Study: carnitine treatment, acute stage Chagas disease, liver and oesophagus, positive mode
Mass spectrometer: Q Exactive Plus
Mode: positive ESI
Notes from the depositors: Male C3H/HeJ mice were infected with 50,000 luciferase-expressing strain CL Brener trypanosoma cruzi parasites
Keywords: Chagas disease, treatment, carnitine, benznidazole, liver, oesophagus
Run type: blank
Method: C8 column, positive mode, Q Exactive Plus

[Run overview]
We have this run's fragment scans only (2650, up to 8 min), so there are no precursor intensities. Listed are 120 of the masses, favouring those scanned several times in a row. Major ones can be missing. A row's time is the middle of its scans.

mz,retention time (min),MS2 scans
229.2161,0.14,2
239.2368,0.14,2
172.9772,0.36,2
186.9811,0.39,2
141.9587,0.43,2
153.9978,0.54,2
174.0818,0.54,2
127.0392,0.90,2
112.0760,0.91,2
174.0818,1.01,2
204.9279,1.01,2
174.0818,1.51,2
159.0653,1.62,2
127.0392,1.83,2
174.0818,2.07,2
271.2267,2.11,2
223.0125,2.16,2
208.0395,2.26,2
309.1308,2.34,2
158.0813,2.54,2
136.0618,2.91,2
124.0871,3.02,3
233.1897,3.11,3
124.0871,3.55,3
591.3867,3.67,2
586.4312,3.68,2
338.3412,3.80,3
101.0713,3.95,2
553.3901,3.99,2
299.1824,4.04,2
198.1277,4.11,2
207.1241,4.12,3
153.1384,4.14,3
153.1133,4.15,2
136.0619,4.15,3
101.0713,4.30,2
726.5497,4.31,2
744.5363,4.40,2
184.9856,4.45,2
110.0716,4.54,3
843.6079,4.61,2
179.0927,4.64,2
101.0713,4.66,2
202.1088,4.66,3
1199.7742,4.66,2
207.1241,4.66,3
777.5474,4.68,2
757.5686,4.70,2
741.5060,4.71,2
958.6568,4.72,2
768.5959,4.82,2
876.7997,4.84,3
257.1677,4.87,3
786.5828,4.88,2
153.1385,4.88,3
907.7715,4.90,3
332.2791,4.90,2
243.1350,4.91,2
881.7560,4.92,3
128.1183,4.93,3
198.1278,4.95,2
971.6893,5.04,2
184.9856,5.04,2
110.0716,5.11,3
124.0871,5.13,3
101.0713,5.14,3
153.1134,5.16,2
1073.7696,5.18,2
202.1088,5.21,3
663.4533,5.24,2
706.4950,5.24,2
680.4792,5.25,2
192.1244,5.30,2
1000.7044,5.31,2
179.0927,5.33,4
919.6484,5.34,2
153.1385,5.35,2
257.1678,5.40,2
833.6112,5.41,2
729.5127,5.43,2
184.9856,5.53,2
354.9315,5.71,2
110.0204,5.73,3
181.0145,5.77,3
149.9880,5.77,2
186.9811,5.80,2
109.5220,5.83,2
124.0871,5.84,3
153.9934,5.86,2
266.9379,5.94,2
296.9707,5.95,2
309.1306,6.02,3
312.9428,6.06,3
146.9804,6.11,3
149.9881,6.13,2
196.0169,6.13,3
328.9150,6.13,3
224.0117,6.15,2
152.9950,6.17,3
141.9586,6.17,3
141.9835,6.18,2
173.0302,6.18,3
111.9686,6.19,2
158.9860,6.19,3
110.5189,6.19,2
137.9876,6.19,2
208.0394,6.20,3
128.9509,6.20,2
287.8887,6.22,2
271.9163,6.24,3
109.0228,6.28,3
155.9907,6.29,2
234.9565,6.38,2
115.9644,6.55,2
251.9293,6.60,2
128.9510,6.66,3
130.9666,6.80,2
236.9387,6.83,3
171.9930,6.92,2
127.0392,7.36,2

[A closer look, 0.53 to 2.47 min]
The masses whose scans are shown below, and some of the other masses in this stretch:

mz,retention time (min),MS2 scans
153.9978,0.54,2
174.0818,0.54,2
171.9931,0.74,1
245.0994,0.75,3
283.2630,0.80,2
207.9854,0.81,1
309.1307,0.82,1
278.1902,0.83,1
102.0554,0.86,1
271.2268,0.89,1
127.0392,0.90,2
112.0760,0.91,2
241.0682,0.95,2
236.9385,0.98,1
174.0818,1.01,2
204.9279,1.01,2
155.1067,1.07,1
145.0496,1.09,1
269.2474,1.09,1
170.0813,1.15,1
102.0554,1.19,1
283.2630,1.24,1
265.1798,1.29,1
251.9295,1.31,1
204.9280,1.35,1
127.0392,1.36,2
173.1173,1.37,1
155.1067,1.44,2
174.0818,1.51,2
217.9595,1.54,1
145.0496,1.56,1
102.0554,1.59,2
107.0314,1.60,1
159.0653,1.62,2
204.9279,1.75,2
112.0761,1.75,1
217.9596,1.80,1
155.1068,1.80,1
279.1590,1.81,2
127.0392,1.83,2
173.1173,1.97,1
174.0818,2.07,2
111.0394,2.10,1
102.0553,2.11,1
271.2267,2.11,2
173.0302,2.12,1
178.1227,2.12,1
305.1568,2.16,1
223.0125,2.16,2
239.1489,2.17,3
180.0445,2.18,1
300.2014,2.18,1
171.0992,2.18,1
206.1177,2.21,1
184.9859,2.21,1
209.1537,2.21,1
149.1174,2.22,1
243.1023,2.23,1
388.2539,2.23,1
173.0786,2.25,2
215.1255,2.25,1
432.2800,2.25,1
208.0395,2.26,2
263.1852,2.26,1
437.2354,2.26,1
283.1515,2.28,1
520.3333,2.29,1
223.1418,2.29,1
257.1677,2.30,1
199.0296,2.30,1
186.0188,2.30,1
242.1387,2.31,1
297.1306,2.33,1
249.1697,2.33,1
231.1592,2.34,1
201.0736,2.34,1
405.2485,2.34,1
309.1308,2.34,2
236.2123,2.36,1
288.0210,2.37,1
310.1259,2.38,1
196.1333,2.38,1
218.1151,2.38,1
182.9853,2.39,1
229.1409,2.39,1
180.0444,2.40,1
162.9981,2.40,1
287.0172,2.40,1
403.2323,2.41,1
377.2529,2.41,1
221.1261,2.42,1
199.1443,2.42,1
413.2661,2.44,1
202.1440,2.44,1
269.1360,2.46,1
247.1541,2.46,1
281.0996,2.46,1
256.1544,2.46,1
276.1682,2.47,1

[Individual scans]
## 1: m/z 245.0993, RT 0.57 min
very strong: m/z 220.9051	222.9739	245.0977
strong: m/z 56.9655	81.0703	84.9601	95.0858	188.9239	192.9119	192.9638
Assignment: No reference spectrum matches. Formula: undetermined. Small ions: 95.0858 C7H11+, 81.0703 C6H9+.

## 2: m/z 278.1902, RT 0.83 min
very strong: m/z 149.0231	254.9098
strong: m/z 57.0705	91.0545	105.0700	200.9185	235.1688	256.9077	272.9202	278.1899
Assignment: Composition C20H24N+; not identified further. This scan alone may not settle the call. Some main peaks are unassigned, so the spectrum may be mixed.

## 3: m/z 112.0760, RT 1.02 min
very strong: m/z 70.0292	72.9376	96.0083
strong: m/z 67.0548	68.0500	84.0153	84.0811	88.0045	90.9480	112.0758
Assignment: Ion formula probably C6H10NO+. This ion alone may not settle the call. Some main peaks are unassigned, so the spectrum may be mixed.

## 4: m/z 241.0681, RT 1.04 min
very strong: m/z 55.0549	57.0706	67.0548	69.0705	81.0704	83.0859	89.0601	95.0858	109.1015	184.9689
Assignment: Ion formula probably C9H14NaO6+. Estimated probability 0.59.
Peak assignments: 55.0549 C4H7+ loss of C5H7NaO6 | 57.0706 C4H9+ loss of C5H5NaO6 | 67.0548 C5H7+ loss of C4H7NaO6 | 69.0705 C5H9+ loss of C4H5NaO6 | 81.0704 C6H9+ loss of C3H5NaO6 | 83.0859 C6H11+ loss of C3H3NaO6 | 89.0601 C4H9O2+ loss of C5H5NaO4 | 95.0858 C7H11+ loss of C2H3NaO6

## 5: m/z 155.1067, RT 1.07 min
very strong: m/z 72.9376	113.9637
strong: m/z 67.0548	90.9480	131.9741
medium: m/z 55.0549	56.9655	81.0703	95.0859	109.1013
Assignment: C9H15O2+; most likely C9H14O2 as [M+H]+. No structure assigned. Some main peaks are unassigned, so the spectrum may be mixed.

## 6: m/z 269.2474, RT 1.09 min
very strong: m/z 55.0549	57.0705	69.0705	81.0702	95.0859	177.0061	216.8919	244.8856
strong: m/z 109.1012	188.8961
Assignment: Composition C17H33O2+; not identified further. Estimated probability 0.92.
Peak assignments: 55.0549 C4H7+ | 57.0705 C4H9+ | 69.0705 C5H9+ | 81.0702 C6H9+ loss of C11H24O2 | 95.0859 C7H11+ loss of C10H22O2 | 109.1012 C8H13+ loss of C9H20O2

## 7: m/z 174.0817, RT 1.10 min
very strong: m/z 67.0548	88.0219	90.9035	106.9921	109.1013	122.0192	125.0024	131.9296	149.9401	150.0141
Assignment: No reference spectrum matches. Formula: undetermined. Small ions: 109.1013 C8H13+, 67.0548 C5H7+.

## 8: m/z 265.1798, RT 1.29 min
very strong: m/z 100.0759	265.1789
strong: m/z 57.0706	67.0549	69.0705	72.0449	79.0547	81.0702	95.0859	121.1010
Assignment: Ion formula probably C16H25O3+. The call may need more than this one scan. Estimated probability 0.69.
Peak assignments: 57.0706 C4H9+ | 67.0549 C5H7+ loss of C11H18O3 | 69.0705 C5H9+ loss of C11H16O3 | 79.0547 C6H7+ loss of C10H18O3 | 81.0702 C6H9+ loss of C10H16O3 | 95.0859 C7H11+ loss of C9H14O3 | 121.1010 C9H13+ loss of C7H12O3 | 265.1789 C16H25O3+ precursor

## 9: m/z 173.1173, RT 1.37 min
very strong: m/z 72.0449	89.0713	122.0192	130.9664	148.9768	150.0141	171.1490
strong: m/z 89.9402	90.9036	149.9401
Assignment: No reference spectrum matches. Formula: undetermined.

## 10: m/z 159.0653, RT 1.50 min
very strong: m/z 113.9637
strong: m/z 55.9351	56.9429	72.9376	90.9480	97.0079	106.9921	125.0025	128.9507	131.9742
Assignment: Ion formula probably C7H11O4+. May be an in-source fragment. Some main peaks are unassigned, so the spectrum may be mixed.

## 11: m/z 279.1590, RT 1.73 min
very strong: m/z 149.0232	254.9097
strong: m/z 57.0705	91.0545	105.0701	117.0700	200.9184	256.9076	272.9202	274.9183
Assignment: Composition C16H23O4+; not identified further. Estimated probability 1.00.
Ranked candidates for C16H22O4 [M+H]+: 7% Dibutyl phthalate, CCCCOC(=O)c1ccccc1C(=O)OCCCC | 4% Octyl hydrogen phthalate, CCCCCCCCOC(=O)c1ccccc1C(=O)O | 3% Diisobutyl phthalate, CC(C)COC(=O)c1ccccc1C(=O)OCC(C)C | 86% something else
Peak assignments: 57.0705 C4H9+ | 91.0545 C7H7+ loss of C9H16O4 | 105.0701 C8H9+ loss of C8H14O4 | 117.0700 C9H9+ loss of C7H14O4 | 149.0232 C8H5O3+ loss of C8H18O

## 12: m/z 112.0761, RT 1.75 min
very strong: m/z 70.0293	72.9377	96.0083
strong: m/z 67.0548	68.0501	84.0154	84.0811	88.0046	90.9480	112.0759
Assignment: Ion formula probably C6H10NO+. May be an in-source fragment. Some main peaks are unassigned, so the spectrum may be mixed.

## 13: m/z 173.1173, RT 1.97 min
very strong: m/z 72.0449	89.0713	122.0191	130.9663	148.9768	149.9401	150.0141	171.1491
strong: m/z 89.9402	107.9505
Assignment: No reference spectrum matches. Formula: undetermined.

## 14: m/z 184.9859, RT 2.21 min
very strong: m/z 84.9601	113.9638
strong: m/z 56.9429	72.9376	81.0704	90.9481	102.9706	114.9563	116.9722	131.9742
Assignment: Likely inorganic or metal-containing ion. Estimated probability 0.80.

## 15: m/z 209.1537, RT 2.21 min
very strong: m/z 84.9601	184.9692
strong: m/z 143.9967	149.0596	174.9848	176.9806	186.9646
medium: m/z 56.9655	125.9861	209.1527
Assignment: Ion formula probably C13H21O2+. This ion alone may not settle the call. Some main peaks are unassigned, so the spectrum may be mixed.

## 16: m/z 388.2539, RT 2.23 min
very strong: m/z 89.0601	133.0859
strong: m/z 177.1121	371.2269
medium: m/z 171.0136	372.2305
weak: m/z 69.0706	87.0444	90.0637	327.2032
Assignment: Best structure, with high confidence: Octaethylene glycol, OCCOCCOCCOCCOCCOCCOCCOCCO (C16H34O9, [M+NH4]+). Estimated probability 0.90. Class: Organooxygen compounds.
Ranked candidates for C16H34O9 [M+NH4]+: 90% Octaethylene glycol, OCCOCCOCCOCCOCCOCCOCCOCCO | 10% something else
Peak assignments: 89.0601 C4H9O2+ | 133.0859 C6H13O3+ | 177.1121 C8H17O4+ | 371.2269 C16H35O9+ loss of NH3

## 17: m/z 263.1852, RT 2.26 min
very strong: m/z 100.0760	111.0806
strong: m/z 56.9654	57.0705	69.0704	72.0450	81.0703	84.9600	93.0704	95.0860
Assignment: C13H27O5+; most likely C13H26O5 as [M+H]+. No structure assigned. Estimated probability 0.98.
Peak assignments: 57.0705 C4H9+ | 69.0704 C5H9+ loss of C8H18O5 | 81.0703 C6H9+ | 93.0704 C7H9+ | 95.0860 C7H11+ | 111.0806 C7H11O+

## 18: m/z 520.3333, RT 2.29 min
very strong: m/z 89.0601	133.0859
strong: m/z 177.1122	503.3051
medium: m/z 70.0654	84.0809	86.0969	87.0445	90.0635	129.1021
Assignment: Composition C22H50NO12+; not identified further. Estimated probability 0.98. Class: Organooxygen compounds.
Peak assignments: 87.0445 C4H7O2+ | 89.0601 C4H9O2+ | 133.0859 C6H13O3+ | 177.1122 C8H17O4+ | 503.3051 C22H47O12+ loss of NH3

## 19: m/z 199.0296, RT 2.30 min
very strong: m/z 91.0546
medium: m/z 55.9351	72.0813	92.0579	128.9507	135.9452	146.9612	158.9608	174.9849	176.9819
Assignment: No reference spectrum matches. Formula: undetermined.

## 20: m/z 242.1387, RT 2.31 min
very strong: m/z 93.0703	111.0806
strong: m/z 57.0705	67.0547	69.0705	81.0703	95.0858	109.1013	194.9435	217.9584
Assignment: Composition C12H20NO4+; not identified further. Estimated probability 1.00.
Peak assignments: 57.0705 C4H9+ loss of C8H11NO4 | 67.0547 C5H7+ loss of C7H13NO4 | 69.0705 C5H9+ loss of C7H11NO4 | 81.0703 C6H9+ loss of C6H11NO4 | 93.0703 C7H9+ loss of C5H11NO4 | 95.0858 C7H11+ loss of C5H9NO4 | 109.1013 C8H13+ loss of C4H7NO4 | 111.0806 C7H11O+ loss of C5H9NO3

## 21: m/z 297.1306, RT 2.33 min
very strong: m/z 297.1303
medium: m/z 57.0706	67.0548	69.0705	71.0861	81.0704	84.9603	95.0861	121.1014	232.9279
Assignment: Composition C13H22NaO6+; not identified further. This ion alone may not settle the call. Estimated probability 0.93.
Peak assignments: 57.0706 C4H9+ | 67.0548 C5H7+ | 69.0705 C5H9+ | 71.0861 C5H11+ | 81.0704 C6H9+ | 95.0861 C7H11+ | 121.1014 C9H13+ loss of C4H9NaO6 | 297.1303 C13H22NaO6+ precursor

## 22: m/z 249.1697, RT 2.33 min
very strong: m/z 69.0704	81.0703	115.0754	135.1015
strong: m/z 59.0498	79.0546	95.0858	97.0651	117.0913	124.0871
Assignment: Ion formula probably C12H25O5+. Estimated probability 0.63.
Peak assignments: 59.0498 C3H7O+ loss of C9H18O4 | 69.0704 C5H9+ loss of C7H16O5 | 79.0546 C6H7+ | 81.0703 C6H9+ | 95.0858 C7H11+ | 97.0651 C6H9O+ | 115.0754 C6H11O2+ loss of C6H14O3 | 117.0913 C6H13O2+ loss of C6H12O3 | 135.1015 C6H15O3+ loss of C6H10O2

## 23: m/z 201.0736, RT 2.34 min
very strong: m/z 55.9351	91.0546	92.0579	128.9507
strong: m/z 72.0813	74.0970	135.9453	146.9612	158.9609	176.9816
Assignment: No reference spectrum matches. Formula: undetermined. Small ions: 91.0546 C7H7+. Commonly read as 91.0546 (benzyl or tropylium), though other structures fit.

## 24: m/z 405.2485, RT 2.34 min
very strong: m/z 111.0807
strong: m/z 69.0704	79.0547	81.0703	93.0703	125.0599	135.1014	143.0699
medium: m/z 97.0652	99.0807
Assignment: C20H37O8+; most likely C20H36O8 as [M+H]+. No structure assigned. Estimated probability 0.72.
Peak assignments: 69.0704 C5H9+ | 79.0547 C6H7+ | 81.0703 C6H9+ | 93.0703 C7H9+ | 97.0652 C6H9O+ | 99.0807 C6H11O+ | 111.0807 C7H11O+ | 125.0599 C7H9O2+ | 135.1014 C6H15O3+ | 143.0699 C7H11O3+

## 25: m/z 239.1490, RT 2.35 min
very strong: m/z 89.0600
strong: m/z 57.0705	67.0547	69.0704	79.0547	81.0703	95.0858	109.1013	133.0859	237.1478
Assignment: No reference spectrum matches. Formula candidates: C10H23O6+, score 0.74. If right, neutral C10H22O6, [M+H]+. Under C10H23O6+: fragments: 133.0859 C6H13O3+, 109.1013 C8H13+, 95.0858 C7H11+, 89.0600 C4H9O2+, 81.0703 C6H9+, 79.0547 C6H7+, 69.0704 C5H9+, 67.0547 C5H7+, 57.0705 C4H9+.

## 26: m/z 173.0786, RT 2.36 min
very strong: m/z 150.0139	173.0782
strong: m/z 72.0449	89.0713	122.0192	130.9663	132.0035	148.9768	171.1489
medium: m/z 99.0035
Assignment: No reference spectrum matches. Formula: undetermined.

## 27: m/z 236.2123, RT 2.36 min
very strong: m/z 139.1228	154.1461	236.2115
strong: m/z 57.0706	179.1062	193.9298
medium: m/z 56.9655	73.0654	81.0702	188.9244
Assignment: Ion formula probably C14H26N3+. Estimated probability 0.61.
Peak assignments: 57.0706 C4H9+ loss of C10H17N3 | 81.0702 C6H9+ loss of C8H17N3 | 139.1228 C8H15N2+ loss of C6H11N | 236.2115 C14H26N3+ precursor

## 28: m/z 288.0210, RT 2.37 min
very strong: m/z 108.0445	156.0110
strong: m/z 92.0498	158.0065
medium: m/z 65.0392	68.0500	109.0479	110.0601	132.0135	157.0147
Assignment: C10H11ClN3O3S+; most likely C10H10ClN3O3S as [M+H]+. No structure assigned. Estimated probability 0.94.
Ranked candidates for C10H10ClN3O3S [M+H]+: 59% Cc1onc(NS(=O)(=O)c2ccc(N)cc2)c1Cl | 41% something else
Peak assignments: 65.0392 C5H5+ | 68.0500 C4H6N+ | 92.0498 C6H6N+ loss of C4H5ClN2O3S | 108.0445 C6H6NO+ loss of C4H5ClN2O2S | 110.0601 C6H8NO+ loss of C4H3ClN2O2S | 156.0110 C6H6NO2S+ loss of C4H5ClN2O

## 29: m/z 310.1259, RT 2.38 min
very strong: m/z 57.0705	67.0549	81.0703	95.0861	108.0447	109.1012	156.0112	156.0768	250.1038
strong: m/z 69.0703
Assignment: Composition C13H21NNaO6+; not identified further. This ion alone may not settle the call. Estimated probability 0.94.
Peak assignments: 57.0705 C4H9+ | 67.0549 C5H7+ | 69.0703 C5H9+ | 81.0703 C6H9+ | 95.0861 C7H11+ | 108.0447 C6H6NO+ | 109.1012 C8H13+ | 250.1038 C11H17NNaO4+ loss of C2H4O2

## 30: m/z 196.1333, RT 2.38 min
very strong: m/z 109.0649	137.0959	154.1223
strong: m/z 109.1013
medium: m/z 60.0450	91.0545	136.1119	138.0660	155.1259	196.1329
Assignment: Composition C11H18NO2+; not identified further. Estimated probability 1.00.
Peak assignments: 60.0450 C2H6NO+ loss of C9H12O | 91.0545 C7H7+ loss of C4H11NO2 | 109.0649 C7H9O+ loss of C4H9NO | 109.1013 C8H13+ loss of C3H5NO2 | 136.1119 C9H14N+ loss of C2H4O2 | 137.0959 C9H13O+ loss of C2H5NO | 154.1223 C9H16NO+ loss of C2H2O | 196.1329 C11H18NO2+ precursor

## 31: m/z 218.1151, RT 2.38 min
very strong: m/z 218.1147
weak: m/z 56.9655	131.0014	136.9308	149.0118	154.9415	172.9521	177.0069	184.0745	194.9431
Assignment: Composition C11H17NNaO2+; not identified further. This ion alone may not settle the call.

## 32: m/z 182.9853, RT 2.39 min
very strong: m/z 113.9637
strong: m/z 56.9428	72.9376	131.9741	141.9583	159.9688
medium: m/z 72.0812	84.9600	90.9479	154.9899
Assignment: Likely inorganic or metal-containing ion. Estimated probability 0.80.

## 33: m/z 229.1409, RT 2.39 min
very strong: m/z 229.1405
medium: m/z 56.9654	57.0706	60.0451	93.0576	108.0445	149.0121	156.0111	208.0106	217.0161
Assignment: Ion formula probably C10H22NaO4+. The call may need more than this one scan.

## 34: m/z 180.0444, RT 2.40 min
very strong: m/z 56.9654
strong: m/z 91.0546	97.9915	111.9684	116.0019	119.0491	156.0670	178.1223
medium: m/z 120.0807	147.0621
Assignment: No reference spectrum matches. Formula: undetermined.

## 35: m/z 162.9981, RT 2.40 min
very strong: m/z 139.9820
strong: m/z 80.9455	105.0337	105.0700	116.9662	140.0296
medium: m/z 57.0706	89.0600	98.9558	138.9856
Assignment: Likely inorganic or metal-containing ion. This scan alone may not settle the call. Estimated probability 0.78.

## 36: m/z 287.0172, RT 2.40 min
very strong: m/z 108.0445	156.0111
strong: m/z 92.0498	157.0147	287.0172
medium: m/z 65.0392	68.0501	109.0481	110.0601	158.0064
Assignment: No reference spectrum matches. Formula: undetermined. Small ions: 110.0601 C6H8NO+, 108.0445 C6H6NO+, 68.0501 C4H6N+, 65.0392 C5H5+.

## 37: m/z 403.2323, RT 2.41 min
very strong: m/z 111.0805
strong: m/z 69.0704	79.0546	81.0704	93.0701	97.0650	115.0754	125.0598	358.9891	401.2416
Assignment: C20H35O8+; most likely C20H34O8 as [M+H]+. No structure assigned. Estimated probability 0.74.
Peak assignments: 69.0704 C5H9+ | 79.0546 C6H7+ | 81.0704 C6H9+ | 93.0701 C7H9+ | 97.0650 C6H9O+ | 111.0805 C7H11O+ | 115.0754 C6H11O2+ | 125.0598 C7H9O2+

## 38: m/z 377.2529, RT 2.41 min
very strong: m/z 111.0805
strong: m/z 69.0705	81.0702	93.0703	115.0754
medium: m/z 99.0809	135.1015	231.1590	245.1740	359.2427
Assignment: Level 4: C19H36O7 | [M+H]+.
Peak assignments: 69.0705 C5H9+ | 81.0702 C6H9+ | 93.0703 C7H9+ | 99.0809 C6H11O+ | 111.0805 C7H11O+ | 115.0754 C6H11O2+ | 135.1015 C6H15O3+ | 231.1590 C12H23O4+ loss of C7H14O3 | 245.1740 C13H25O4+ loss of C6H12O3 | 359.2427 C19H35O6+ loss of H2O

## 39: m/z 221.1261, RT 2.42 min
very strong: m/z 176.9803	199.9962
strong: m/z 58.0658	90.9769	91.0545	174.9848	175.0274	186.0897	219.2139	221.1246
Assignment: Ion formula probably C10H18N2NaO2+. This ion alone may not settle the call.

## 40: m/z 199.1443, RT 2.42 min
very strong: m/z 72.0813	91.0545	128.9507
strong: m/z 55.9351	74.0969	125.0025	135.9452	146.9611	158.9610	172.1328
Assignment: Ion formula probably C10H19N2O2+. Some main peaks are unassigned, so the spectrum may be mixed.

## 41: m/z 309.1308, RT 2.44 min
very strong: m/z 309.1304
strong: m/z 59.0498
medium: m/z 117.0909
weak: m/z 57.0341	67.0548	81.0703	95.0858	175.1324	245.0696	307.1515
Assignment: Ion formula probably C14H22NaO6+. This scan alone may not settle the call. Estimated probability 0.81.
Peak assignments: 57.0341 C3H5O+ | 59.0498 C3H7O+ | 67.0548 C5H7+ | 81.0703 C6H9+ | 95.0858 C7H11+ | 117.0909 C6H13O2+ loss of C8H9NaO4 | 175.1324 C9H19O3+ loss of C5H3NaO3 | 309.1304 C14H22NaO6+ precursor

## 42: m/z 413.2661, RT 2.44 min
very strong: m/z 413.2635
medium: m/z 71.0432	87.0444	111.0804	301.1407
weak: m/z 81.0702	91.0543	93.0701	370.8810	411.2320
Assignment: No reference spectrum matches. Formula: undetermined. Small ions: 93.0701 C7H9+, 91.0543 C7H7+, 87.0444 C4H7O2+, 81.0702 C6H9+. Commonly read as 91.0543 (benzyl or tropylium), though other structures fit.

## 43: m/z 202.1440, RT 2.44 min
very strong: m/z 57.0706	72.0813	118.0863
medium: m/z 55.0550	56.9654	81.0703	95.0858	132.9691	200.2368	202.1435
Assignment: C10H20NO3+; most likely C10H19NO3 as [M+H]+. No structure assigned. Estimated probability 0.96.
Ranked candidates for C10H19NO3 [M+H]+: 7% 3-methyl-2-(2-methylbutanoylamino)butanoic acid, CCC(C)C(=O)NC(C(=O)O)C(C)C (in silico) | 4% CC(C)CC(=O)NC(C(=O)O)C(C)C | 89% something else
Peak assignments: 55.0550 C4H7+ loss of C6H13NO3 | 57.0706 C4H9+ loss of C6H11NO3 | 72.0813 C4H10N+ loss of C6H10O3 | 81.0703 C6H9+ loss of C4H11NO3 | 95.0858 C7H11+ loss of C3H9NO3 | 118.0863 C5H12NO2+ loss of C5H8O | 202.1435 C10H20NO3+ precursor

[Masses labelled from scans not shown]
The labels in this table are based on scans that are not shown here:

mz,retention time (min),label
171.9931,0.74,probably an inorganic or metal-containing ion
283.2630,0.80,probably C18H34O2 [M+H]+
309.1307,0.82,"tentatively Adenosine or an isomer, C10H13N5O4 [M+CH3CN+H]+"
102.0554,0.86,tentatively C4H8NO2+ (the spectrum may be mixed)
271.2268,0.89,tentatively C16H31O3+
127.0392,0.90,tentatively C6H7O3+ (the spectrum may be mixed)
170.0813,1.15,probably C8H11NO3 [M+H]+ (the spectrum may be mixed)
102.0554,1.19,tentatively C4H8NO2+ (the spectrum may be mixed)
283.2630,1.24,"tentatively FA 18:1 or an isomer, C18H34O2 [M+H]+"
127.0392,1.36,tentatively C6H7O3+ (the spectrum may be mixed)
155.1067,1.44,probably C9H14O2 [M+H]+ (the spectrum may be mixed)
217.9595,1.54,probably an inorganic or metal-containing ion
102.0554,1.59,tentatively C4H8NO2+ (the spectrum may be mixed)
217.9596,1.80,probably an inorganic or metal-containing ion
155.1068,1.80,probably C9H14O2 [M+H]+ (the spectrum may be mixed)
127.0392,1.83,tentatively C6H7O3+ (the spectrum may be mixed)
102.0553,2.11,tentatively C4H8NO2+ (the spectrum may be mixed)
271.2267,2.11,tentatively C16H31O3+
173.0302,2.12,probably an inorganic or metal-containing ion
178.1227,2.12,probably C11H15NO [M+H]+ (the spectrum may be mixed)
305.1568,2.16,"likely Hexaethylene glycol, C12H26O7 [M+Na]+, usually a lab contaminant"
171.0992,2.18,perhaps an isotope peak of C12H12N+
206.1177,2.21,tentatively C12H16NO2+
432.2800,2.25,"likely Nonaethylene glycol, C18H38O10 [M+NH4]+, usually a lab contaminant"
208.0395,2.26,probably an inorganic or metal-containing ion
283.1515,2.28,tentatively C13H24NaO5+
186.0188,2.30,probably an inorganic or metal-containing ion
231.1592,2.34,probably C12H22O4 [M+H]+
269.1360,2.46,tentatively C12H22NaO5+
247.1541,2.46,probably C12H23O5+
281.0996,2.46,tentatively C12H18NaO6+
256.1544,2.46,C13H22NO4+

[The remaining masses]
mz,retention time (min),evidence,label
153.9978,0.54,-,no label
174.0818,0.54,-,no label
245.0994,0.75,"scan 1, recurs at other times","no label (perhaps background, or a peak's tail)"
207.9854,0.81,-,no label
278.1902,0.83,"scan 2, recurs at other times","probably C20H24N+ (the spectrum may be mixed) (perhaps background, or a peak's tail)"
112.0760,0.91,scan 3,tentatively C6H10NO+ (the spectrum may be mixed)
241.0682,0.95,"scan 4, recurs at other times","tentatively C9H14NaO6+ (perhaps background, or a peak's tail)"
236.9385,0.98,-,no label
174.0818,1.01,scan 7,no label
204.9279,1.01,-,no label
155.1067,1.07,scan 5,probably C9H14O2 [M+H]+ (the spectrum may be mixed)
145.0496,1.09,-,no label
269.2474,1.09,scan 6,C17H33O2+
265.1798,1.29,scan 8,tentatively C16H25O3+
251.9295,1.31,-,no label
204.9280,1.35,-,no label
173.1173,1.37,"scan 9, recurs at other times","no label (perhaps background, or a peak's tail)"
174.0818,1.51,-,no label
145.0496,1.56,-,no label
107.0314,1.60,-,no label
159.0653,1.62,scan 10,tentatively C7H11O4+ (the spectrum may be mixed)
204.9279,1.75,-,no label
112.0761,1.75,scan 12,tentatively C6H10NO+ (the spectrum may be mixed)
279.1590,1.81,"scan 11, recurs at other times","C16H23O4+ (perhaps background, or a peak's tail)"
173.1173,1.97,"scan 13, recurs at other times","no label (perhaps background, or a peak's tail)"
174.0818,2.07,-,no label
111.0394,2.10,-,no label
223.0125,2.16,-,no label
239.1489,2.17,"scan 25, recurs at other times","no label (perhaps background, or a peak's tail)"
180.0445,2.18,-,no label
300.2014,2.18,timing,"probably [M+NH4]+ of the molecule that gives 305.1568 (likely Hexaethylene glycol), usually a lab contaminant"
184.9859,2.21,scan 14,probably an inorganic or metal-containing ion
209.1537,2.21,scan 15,tentatively C13H21O2+ (the spectrum may be mixed)
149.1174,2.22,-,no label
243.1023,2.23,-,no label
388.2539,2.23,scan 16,"Octaethylene glycol, C16H34O9 [M+NH4]+, usually a lab contaminant"
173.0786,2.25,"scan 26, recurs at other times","no label (perhaps background, or a peak's tail)"
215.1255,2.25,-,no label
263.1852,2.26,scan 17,probably C13H26O5 [M+H]+
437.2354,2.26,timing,"probably [M+Na]+ of the molecule that gives 432.2800 (likely Nonaethylene glycol), usually a lab contaminant"
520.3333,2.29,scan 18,C22H50NO12+
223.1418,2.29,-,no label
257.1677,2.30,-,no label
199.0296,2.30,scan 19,no label
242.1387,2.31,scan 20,C12H20NO4+
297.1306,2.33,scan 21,probably C13H22NaO6+
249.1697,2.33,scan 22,tentatively C12H25O5+
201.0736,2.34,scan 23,no label
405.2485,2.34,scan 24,probably C20H36O8 [M+H]+
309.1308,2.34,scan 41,tentatively C14H22NaO6+
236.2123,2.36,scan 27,tentatively C14H26N3+
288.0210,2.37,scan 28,probably C10H10ClN3O3S [M+H]+
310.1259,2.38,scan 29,probably C13H21NNaO6+
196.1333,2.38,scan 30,C11H18NO2+
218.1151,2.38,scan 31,probably C11H17NNaO2+
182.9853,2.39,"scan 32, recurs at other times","probably an inorganic or metal-containing ion (perhaps background, or a peak's tail)"
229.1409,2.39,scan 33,tentatively C10H22NaO4+
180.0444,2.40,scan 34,no label
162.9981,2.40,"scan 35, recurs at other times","probably an inorganic or metal-containing ion (perhaps background, or a peak's tail)"
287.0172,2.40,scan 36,no label
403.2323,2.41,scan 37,probably C20H34O8 [M+H]+
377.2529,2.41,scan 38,probably C19H36O7 [M+H]+
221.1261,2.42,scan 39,tentatively C10H18N2NaO2+
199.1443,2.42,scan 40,tentatively C10H19N2O2+ (the spectrum may be mixed)
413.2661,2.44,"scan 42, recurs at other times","no label (perhaps background, or a peak's tail)"
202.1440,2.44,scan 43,probably C10H19NO3 [M+H]+
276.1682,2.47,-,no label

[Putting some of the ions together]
- At 2.16 min, 2 masses probably come from one molecule, likely Hexaethylene glycol (C12H26O7), usually a lab contaminant: 305.1568 [M+Na]+ and 300.2014 [M+NH4]+.
- At 2.25 min, 2 masses probably come from one molecule, likely Nonaethylene glycol (C18H38O10), usually a lab contaminant: 432.2800 [M+NH4]+ and 437.2354 [M+Na]+.